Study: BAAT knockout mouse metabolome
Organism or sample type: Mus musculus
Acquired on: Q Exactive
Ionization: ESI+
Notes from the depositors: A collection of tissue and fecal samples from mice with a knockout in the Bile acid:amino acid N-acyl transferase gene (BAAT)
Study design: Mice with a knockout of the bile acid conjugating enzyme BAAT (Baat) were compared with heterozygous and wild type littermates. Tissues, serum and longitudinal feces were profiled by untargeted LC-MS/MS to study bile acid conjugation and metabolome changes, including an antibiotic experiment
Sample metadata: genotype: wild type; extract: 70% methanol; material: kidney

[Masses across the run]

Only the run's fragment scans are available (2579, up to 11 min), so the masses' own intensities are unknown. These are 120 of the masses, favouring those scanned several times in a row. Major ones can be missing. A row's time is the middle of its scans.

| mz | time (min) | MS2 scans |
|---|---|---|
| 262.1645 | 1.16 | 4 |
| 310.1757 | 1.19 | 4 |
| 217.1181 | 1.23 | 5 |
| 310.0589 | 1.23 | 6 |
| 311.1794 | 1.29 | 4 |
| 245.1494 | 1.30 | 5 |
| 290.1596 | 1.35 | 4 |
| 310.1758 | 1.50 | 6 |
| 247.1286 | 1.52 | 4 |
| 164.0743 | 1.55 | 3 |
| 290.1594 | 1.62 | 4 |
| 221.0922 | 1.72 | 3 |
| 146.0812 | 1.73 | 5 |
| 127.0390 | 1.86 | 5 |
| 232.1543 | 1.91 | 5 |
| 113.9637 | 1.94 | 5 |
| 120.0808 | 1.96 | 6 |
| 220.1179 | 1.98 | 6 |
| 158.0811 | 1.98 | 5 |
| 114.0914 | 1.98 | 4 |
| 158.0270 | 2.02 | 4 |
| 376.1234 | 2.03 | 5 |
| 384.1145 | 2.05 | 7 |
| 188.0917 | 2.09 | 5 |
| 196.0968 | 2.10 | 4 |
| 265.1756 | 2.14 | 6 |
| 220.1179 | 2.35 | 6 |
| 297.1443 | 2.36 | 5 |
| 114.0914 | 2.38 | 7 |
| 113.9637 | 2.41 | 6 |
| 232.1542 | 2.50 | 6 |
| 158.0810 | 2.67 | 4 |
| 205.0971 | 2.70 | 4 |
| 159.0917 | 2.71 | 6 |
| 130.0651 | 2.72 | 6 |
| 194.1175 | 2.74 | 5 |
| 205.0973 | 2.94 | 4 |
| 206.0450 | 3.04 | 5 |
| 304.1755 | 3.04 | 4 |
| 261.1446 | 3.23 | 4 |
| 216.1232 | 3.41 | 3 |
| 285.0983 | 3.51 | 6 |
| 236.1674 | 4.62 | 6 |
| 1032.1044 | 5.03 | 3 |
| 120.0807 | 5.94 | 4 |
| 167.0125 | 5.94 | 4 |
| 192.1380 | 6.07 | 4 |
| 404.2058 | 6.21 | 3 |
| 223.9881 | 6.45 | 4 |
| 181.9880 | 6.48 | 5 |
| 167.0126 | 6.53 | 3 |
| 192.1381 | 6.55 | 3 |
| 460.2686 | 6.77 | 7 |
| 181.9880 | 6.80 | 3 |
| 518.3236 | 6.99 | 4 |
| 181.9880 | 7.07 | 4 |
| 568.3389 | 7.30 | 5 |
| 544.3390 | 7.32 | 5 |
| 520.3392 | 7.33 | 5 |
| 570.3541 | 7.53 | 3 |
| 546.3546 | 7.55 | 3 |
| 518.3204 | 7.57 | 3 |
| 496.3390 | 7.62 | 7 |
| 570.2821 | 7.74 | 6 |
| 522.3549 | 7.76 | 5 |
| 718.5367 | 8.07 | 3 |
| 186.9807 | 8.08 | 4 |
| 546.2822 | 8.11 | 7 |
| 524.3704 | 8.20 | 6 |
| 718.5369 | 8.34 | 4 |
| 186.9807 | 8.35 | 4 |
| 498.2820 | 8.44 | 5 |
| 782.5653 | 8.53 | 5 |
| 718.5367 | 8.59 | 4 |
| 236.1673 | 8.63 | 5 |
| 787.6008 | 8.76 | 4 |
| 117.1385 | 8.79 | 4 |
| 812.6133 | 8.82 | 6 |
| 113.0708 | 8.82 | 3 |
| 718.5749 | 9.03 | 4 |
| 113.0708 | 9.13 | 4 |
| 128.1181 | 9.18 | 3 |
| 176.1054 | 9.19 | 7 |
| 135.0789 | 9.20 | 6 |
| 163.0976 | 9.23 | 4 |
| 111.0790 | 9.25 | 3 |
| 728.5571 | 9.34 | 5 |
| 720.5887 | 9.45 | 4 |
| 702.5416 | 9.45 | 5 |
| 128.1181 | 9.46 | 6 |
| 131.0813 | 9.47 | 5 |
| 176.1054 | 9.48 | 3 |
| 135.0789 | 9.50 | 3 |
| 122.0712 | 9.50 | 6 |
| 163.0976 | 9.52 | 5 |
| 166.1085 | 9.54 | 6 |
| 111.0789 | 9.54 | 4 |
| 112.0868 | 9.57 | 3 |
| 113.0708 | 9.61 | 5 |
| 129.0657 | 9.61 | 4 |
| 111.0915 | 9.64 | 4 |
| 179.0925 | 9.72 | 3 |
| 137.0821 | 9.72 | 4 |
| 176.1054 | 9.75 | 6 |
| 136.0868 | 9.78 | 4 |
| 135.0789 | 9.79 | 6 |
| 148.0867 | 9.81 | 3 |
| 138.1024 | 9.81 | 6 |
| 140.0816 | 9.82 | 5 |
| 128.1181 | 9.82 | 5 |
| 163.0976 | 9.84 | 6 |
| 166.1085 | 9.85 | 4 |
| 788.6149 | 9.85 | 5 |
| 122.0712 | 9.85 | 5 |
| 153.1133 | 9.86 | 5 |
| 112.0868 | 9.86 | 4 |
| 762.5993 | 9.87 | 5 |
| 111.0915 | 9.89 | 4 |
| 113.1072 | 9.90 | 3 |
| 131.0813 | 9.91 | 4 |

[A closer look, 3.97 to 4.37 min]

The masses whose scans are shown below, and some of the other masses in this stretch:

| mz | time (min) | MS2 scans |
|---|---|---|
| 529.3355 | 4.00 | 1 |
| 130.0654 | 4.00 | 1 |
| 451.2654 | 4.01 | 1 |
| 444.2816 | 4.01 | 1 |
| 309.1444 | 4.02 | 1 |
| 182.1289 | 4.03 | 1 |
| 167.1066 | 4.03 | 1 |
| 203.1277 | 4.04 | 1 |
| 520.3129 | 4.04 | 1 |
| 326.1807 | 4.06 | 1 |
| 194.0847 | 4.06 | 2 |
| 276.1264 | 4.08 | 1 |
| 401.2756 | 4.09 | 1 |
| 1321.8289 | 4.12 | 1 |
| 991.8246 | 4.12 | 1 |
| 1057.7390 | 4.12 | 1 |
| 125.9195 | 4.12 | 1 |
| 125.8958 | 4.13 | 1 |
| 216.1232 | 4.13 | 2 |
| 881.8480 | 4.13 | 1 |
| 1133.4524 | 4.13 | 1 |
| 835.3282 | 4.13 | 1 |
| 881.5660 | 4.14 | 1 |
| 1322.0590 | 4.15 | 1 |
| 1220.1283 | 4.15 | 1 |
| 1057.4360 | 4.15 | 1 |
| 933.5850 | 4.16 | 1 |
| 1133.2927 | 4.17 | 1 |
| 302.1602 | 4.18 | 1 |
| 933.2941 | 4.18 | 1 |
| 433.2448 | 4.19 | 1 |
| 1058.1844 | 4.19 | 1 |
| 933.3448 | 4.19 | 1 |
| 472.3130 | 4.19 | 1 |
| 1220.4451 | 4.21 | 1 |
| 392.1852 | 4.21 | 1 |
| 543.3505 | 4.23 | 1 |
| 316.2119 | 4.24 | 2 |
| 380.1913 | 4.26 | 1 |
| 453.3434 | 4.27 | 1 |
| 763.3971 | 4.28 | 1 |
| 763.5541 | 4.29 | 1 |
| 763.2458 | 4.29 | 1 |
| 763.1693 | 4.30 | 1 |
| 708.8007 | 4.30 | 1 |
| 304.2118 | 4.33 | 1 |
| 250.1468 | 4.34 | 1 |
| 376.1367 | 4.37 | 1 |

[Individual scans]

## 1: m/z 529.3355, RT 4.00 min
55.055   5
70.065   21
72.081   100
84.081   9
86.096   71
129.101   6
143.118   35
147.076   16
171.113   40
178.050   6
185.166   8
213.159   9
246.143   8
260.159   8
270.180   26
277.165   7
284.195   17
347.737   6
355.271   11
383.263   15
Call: Ion C24H45N6O7+, likely [M+H]+ of C24H44N6O7; structure open.
Fragment ions: 355.271 C18H35N4O3+; 284.195 C12H24N6O2+•; 270.180 C13H24N3O3+; 178.050 C9H8NO3+; 171.113 C8H15N2O2+; 147.076 C5H11N2O3+; 143.118 C7H15N2O+; 129.101 C6H13N2O+; 86.096 C5H12N+; 84.081 C5H10N+; 72.081 C4H10N+; 70.065 C4H8N+; 55.055 C4H7+

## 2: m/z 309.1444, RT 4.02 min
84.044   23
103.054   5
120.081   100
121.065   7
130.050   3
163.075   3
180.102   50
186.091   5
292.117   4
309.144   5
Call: Level 3: related to the [M+H]+ ion of Glutamylphenylalanine, NC(CCC(=O)NC(Cc1ccccc1)C(=O)O)C(=O)O, with +CH2 (+14.0157 Da). (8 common, 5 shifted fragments) That gives C15H20N2O5 ([M+H]+). Suggests one more CH2 (methylated form or homolog). Treat the relationship as a lead only.
Fragment ions: 309.144 precursor; 292.117 C15H18NO5+; 186.091 C12H12NO+; 180.102 C10H14NO2+; 163.075 C10H11O2+; 130.050 C5H8NO3+; 121.065 C8H9O+; 120.081 C8H10N+; 103.054 C8H7+; 84.044 C4H6NO+

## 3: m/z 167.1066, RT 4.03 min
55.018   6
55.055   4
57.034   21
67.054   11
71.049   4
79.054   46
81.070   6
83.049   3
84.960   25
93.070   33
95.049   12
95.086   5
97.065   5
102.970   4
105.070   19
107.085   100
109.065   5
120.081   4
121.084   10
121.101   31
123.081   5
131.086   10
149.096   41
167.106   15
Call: Ion formula C10H15O2+; adduct and structure open.
Fragment ions: 167.106 precursor; 149.096 C10H13O+; 131.086 C10H11+; 123.081 C8H11O+; 121.101 C9H13+; 109.065 C7H9O+; 107.085 C8H11+; 105.070 C8H9+; 97.065 C6H9O+; 95.086 C7H11+; 95.049 C6H7O+; 93.070 C7H9+; 81.070 C6H9+; 79.054 C6H7+; 71.049 C4H7O+; 67.054 C5H7+; 57.034 C3H5O+; 55.018 C3H3O+

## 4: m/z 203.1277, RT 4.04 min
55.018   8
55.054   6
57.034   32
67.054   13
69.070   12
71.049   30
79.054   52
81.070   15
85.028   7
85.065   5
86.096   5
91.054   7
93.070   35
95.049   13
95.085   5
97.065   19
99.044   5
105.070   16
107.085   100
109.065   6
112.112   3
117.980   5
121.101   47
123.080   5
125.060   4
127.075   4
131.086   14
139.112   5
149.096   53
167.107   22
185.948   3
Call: Ion C10H19O4+, likely [M+H]+ of C10H18O4; structure open.
Fragment ions: 167.107 C10H15O2+; 149.096 C10H13O+; 139.112 C9H15O+; 131.086 C10H11+; 123.080 C8H11O+; 121.101 C9H13+; 109.065 C7H9O+; 107.085 C8H11+; 105.070 C8H9+; 99.044 C5H7O2+; 97.065 C6H9O+; 95.085 C7H11+; 95.049 C6H7O+; 93.070 C7H9+; 91.054 C7H7+; 85.065 C5H9O+; 85.028 C4H5O2+; 81.070 C6H9+; 79.054 C6H7+; 71.049 C4H7O+; 69.070 C5H9+; 67.054 C5H7+; 57.034 C3H5O+; 55.054 C4H7+; 55.018 C3H3O+

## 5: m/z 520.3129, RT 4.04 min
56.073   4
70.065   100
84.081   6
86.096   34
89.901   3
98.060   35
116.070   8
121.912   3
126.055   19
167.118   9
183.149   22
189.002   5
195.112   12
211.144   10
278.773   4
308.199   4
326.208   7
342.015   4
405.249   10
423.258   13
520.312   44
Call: Ion C26H42N5O6+, likely [M+H]+ of C26H41N5O6; structure open.
Structure candidates for C26H41N5O6 [M+H]+, most likely first: CC(C)CC(NC(=O)C1CCCN1C(=O)C1CCCN1C(=O)C1CCCN1)C(=O)N1CCCC1C(=O)O (in silico) (0.11); other (0.89)
Fragment ions: 520.312 precursor; 405.249 C21H33N4O4+; 211.144 C11H19N2O2+; 195.112 C10H15N2O2+; 183.149 C10H19N2O+; 167.118 C9H15N2O+; 126.055 C6H8NO2+; 116.070 C5H10NO2+; 98.060 C5H8NO+; 86.096 C5H12N+; 84.081 C5H10N+; 70.065 C4H8N+

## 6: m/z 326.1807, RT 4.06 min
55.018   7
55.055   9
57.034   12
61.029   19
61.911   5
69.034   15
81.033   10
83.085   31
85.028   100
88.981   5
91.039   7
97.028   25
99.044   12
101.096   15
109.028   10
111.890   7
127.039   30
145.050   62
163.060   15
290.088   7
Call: Ion C13H28NO8+, likely [M+NH4]+ of C13H24O8; structure open.
Fragment ions: 163.060 C6H11O5+; 145.050 C6H9O4+; 127.039 C6H7O3+; 109.028 C6H5O2+; 101.096 C6H13O+; 99.044 C5H7O2+; 97.028 C5H5O2+; 91.039 C3H7O3+; 85.028 C4H5O2+; 83.085 C6H11+; 81.033 C5H5O+; 69.034 C4H5O+; 61.029 C2H5O2+; 57.034 C3H5O+; 55.055 C4H7+; 55.018 C3H3O+

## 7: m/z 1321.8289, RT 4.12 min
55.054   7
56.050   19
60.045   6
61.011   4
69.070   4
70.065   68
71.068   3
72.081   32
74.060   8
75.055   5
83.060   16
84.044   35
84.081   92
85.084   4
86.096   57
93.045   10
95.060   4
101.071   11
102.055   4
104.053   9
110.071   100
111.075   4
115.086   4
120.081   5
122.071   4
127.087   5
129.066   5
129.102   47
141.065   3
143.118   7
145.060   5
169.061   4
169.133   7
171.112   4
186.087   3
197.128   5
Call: Fragments with one fitting formula: 169.133 C9H17N2O+, 143.118 C7H15N2O+, 129.102 C6H13N2O+, 120.081 C8H10N+, 110.071 C5H8N3+, 101.071 C4H9N2O+, 93.045 C5H5N2+, 86.096 C5H12N+, 84.081 C5H10N+, 84.044 C4H6NO+, 83.060 C4H7N2+, 74.060 C3H8NO+, 72.081 C4H10N+, 70.065 C4H8N+, 60.045 C2H6NO+, 56.050 C3H6N+, 55.054 C4H7+. Commonly read as 110.071 (histidine immonium), 86.096 (leucine or isoleucine immonium), 84.081 (lysine or pipecolate immonium), though other structures fit. Formula: undetermined. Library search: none.

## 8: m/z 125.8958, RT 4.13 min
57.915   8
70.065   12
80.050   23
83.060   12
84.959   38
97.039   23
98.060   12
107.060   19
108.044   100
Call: Formula: undetermined. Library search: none.

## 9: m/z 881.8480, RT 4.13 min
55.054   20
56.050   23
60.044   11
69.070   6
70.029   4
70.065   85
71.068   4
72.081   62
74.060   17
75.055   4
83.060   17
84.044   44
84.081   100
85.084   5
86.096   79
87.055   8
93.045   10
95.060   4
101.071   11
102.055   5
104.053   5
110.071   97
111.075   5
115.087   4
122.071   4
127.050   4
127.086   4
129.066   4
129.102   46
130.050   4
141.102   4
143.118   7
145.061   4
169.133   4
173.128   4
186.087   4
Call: Fragments with one fitting formula: 143.118 C7H15N2O+, 129.102 C6H13N2O+, 110.071 C5H8N3+, 102.055 C4H8NO2+, 101.071 C4H9N2O+, 93.045 C5H5N2+, 87.055 C3H7N2O+, 86.096 C5H12N+, 84.081 C5H10N+, 84.044 C4H6NO+, 83.060 C4H7N2+, 74.060 C3H8NO+, 72.081 C4H10N+, 70.065 C4H8N+, 69.070 C5H9+, 60.044 C2H6NO+, 56.050 C3H6N+, 55.054 C4H7+. Commonly read as 110.071 (histidine immonium), 86.096 (leucine or isoleucine immonium), 84.081 (lysine or pipecolate immonium), though other structures fit. Formula: undetermined. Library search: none.

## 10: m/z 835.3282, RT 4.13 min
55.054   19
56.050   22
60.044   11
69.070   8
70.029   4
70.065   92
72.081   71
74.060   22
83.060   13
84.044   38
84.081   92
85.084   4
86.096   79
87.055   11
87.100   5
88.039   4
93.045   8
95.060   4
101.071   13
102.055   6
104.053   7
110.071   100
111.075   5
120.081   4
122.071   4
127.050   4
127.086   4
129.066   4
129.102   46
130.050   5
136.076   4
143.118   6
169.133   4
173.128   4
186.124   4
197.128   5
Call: Fragments with one fitting formula: 143.118 C7H15N2O+, 129.102 C6H13N2O+, 110.071 C5H8N3+, 102.055 C4H8NO2+, 101.071 C4H9N2O+, 93.045 C5H5N2+, 87.055 C3H7N2O+, 86.096 C5H12N+, 84.081 C5H10N+, 84.044 C4H6NO+, 83.060 C4H7N2+, 74.060 C3H8NO+, 72.081 C4H10N+, 70.065 C4H8N+, 69.070 C5H9+, 60.044 C2H6NO+, 56.050 C3H6N+, 55.054 C4H7+. Commonly read as 110.071 (histidine immonium), 86.096 (leucine or isoleucine immonium), 84.081 (lysine or pipecolate immonium), though other structures fit. Formula: undetermined. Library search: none.

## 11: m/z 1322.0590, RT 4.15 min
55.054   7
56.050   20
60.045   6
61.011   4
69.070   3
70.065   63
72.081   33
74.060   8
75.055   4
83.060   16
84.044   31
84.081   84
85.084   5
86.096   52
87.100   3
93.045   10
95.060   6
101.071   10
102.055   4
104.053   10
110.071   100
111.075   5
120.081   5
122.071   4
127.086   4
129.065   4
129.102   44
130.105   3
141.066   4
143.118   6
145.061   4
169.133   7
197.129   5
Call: Fragments with one fitting formula: 169.133 C9H17N2O+, 143.118 C7H15N2O+, 129.102 C6H13N2O+, 120.081 C8H10N+, 110.071 C5H8N3+, 101.071 C4H9N2O+, 95.060 C5H7N2+, 93.045 C5H5N2+, 86.096 C5H12N+, 84.081 C5H10N+, 84.044 C4H6NO+, 83.060 C4H7N2+, 74.060 C3H8NO+, 72.081 C4H10N+, 70.065 C4H8N+, 60.045 C2H6NO+, 56.050 C3H6N+, 55.054 C4H7+. Commonly read as 110.071 (histidine immonium), 86.096 (leucine or isoleucine immonium), 84.081 (lysine or pipecolate immonium), though other structures fit. Formula: undetermined. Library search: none.

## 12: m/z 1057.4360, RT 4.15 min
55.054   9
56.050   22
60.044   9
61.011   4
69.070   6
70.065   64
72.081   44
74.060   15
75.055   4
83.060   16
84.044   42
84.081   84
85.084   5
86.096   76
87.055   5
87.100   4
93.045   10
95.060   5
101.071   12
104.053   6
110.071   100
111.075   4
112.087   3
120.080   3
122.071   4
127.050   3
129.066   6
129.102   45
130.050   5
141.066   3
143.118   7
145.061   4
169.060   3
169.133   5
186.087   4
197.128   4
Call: Fragments with one fitting formula: 143.118 C7H15N2O+, 130.050 C5H8NO3+, 129.102 C6H13N2O+, 129.066 C5H9N2O2+, 110.071 C5H8N3+, 101.071 C4H9N2O+, 95.060 C5H7N2+, 93.045 C5H5N2+, 87.055 C3H7N2O+, 86.096 C5H12N+, 84.081 C5H10N+, 84.044 C4H6NO+, 83.060 C4H7N2+, 74.060 C3H8NO+, 72.081 C4H10N+, 70.065 C4H8N+, 69.070 C5H9+, 60.044 C2H6NO+, 56.050 C3H6N+, 55.054 C4H7+. Commonly read as 110.071 (histidine immonium), 86.096 (leucine or isoleucine immonium), 84.081 (lysine or pipecolate immonium), though other structures fit. Formula: undetermined. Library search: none.

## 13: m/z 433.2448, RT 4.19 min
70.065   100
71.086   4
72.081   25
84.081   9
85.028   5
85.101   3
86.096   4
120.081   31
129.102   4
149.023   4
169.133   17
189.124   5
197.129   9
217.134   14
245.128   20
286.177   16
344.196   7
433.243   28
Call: Ion C22H33N4O5+, likely [M+H]+ of C22H32N4O5; structure open.
Structure candidates for C22H32N4O5 [M+H]+, most likely first: CC(NC(=O)C(NC(=O)C1CCCN1C(=O)C(N)Cc1ccccc1)C(C)C)C(=O)O (in silico) (0.22); other (0.78)
Fragment ions: 433.243 precursor; 344.196 C19H26N3O3+; 286.177 C13H24N3O4+; 245.128 C14H17N2O2+; 217.134 C13H17N2O+; 197.129 C10H17N2O2+; 189.124 C8H17N2O3+; 169.133 C9H17N2O+; 120.081 C8H10N+; 86.096 C5H12N+; 85.028 C4H5O2+; 84.081 C5H10N+; 72.081 C4H10N+; 70.065 C4H8N+

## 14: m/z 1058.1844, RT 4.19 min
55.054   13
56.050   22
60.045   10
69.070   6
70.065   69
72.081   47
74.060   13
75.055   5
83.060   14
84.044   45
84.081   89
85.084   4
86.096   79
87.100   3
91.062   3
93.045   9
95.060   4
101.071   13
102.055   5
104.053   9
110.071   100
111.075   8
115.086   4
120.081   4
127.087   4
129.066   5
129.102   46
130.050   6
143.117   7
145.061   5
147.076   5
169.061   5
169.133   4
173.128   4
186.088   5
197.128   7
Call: Fragments with one fitting formula: 130.050 C5H8NO3+, 129.102 C6H13N2O+, 110.071 C5H8N3+, 101.071 C4H9N2O+, 93.045 C5H5N2+, 86.096 C5H12N+, 84.081 C5H10N+, 84.044 C4H6NO+, 83.060 C4H7N2+, 75.055 C2H7N2O+, 74.060 C3H8NO+, 72.081 C4H10N+, 70.065 C4H8N+, 69.070 C5H9+, 60.045 C2H6NO+, 56.050 C3H6N+, 55.054 C4H7+. Commonly read as 110.071 (histidine immonium), 86.096 (leucine or isoleucine immonium), 84.081 (lysine or pipecolate immonium), though other structures fit. Formula: undetermined. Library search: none.

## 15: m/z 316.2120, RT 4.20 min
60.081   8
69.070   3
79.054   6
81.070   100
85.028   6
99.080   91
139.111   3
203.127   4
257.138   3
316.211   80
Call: Ion formula C16H30NO5+; adduct and structure open.
Fragment ions: 316.211 precursor; 203.127 C10H19O4+; 99.080 C6H11O+; 85.028 C4H5O2+; 81.070 C6H9+; 79.054 C6H7+; 60.081 C3H10N+

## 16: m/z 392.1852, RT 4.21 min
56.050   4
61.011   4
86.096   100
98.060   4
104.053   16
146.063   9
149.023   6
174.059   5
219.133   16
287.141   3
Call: Ion C16H30N3O6S+, likely [M+H]+ of C16H29N3O6S; structure open.
Structure candidates for C16H29N3O6S [M+H]+, most likely first: CSCCC(NC(C)=O)C(=O)NC(CC(C)C)C(=O)NC(CO)C(=O)O (in silico) (0.14); other (0.86)
Fragment ions: 219.133 C9H19N2O4+; 174.059 C7H12NO2S+; 149.023 C8H5O3+; 146.063 C6H12NOS+; 104.053 C4H10NS+; 86.096 C5H12N+; 61.011 C2H5S+

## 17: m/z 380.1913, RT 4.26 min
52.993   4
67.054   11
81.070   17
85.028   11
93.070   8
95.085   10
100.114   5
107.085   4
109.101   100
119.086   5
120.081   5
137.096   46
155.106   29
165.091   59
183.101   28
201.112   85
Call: Ion C16H30NO9+, likely [M+NH4]+ of C16H26O9; structure open.
Fragment ions: 201.112 C10H17O4+; 183.101 C10H15O3+; 165.091 C10H13O2+; 155.106 C9H15O2+; 137.096 C9H13O+; 119.086 C9H11+; 109.101 C8H13+; 107.085 C8H11+; 95.085 C7H11+; 93.070 C7H9+; 85.028 C4H5O2+; 81.070 C6H9+; 67.054 C5H7+

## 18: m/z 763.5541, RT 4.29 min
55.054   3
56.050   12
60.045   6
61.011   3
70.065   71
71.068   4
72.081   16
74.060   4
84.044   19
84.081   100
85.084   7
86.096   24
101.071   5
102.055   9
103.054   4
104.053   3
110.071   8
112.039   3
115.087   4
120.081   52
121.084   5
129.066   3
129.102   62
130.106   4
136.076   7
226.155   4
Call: Fragments with one fitting formula: 136.076 C8H10NO+, 129.102 C6H13N2O+, 120.081 C8H10N+, 110.071 C5H8N3+, 102.055 C4H8NO2+, 101.071 C4H9N2O+, 86.096 C5H12N+, 84.081 C5H10N+, 84.044 C4H6NO+, 72.081 C4H10N+, 70.065 C4H8N+, 60.045 C2H6NO+, 56.050 C3H6N+. Commonly read as 120.081 (phenylalanine immonium), 86.096 (leucine or isoleucine immonium), 84.081 (lysine or pipecolate immonium), though other structures fit. Formula: undetermined. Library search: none.

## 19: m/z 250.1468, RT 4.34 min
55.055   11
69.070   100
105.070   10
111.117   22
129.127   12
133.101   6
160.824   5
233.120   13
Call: Ion formula C11H24NO3S+; adduct and structure open.
Fragment ions: 233.120 C11H21O3S+; 133.101 C10H13+; 129.127 C8H17O+; 111.117 C8H15+; 105.070 C8H9+; 69.070 C5H9+; 55.055 C4H7+

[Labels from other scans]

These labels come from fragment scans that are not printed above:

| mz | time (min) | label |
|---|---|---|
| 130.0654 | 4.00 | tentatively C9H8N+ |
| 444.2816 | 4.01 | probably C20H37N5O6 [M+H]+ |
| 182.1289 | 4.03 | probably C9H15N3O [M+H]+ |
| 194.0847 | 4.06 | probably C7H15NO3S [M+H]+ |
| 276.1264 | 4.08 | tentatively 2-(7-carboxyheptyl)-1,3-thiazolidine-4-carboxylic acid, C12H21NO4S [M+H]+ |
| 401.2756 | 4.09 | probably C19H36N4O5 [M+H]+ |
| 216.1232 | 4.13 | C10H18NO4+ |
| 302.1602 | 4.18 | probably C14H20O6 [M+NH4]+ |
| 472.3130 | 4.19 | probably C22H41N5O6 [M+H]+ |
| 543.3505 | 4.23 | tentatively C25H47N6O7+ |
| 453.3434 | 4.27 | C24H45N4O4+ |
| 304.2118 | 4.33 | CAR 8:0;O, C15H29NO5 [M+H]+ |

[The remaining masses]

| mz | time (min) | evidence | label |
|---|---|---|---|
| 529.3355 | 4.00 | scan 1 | probably C24H44N6O7 [M+H]+ |
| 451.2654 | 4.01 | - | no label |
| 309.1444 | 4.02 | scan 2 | probably C15H20N2O5 [M+H]+ |
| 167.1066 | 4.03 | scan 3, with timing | probably [M+H-2H2O]+ of the molecule that gives 203.1277 (C10H18O4) |
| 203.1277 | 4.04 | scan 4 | probably C10H18O4 [M+H]+ |
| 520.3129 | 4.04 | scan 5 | probably C26H41N5O6 [M+H]+ |
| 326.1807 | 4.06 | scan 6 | probably C13H24O8 [M+NH4]+ |
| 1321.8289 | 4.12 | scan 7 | no label |
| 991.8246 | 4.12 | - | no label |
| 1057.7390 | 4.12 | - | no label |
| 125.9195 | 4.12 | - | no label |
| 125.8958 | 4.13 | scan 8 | no label |
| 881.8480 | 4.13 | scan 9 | no label |
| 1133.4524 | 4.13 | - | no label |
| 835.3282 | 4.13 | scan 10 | no label |
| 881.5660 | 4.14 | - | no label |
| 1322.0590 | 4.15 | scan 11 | no label |
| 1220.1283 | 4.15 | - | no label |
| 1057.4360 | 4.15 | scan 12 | no label |
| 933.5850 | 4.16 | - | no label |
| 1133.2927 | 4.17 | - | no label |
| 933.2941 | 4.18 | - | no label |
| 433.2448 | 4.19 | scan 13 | probably C22H32N4O5 [M+H]+ |
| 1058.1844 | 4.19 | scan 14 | no label |
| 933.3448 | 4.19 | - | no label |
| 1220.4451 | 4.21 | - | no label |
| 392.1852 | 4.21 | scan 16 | probably C16H29N3O6S [M+H]+ |
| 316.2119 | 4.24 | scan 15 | C16H30NO5+ |
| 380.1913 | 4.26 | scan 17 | probably C16H26O9 [M+NH4]+ |
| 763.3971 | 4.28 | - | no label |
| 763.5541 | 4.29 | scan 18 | no label |
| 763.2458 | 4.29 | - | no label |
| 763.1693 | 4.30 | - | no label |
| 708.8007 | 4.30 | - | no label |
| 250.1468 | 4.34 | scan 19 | C11H24NO3S+ |
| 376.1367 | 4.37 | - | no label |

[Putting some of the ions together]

- At 4.04 min, 2 masses probably come from one molecule, C10H18O4: 203.1277 [M+H]+ and 167.1066 [M+H-2H2O]+.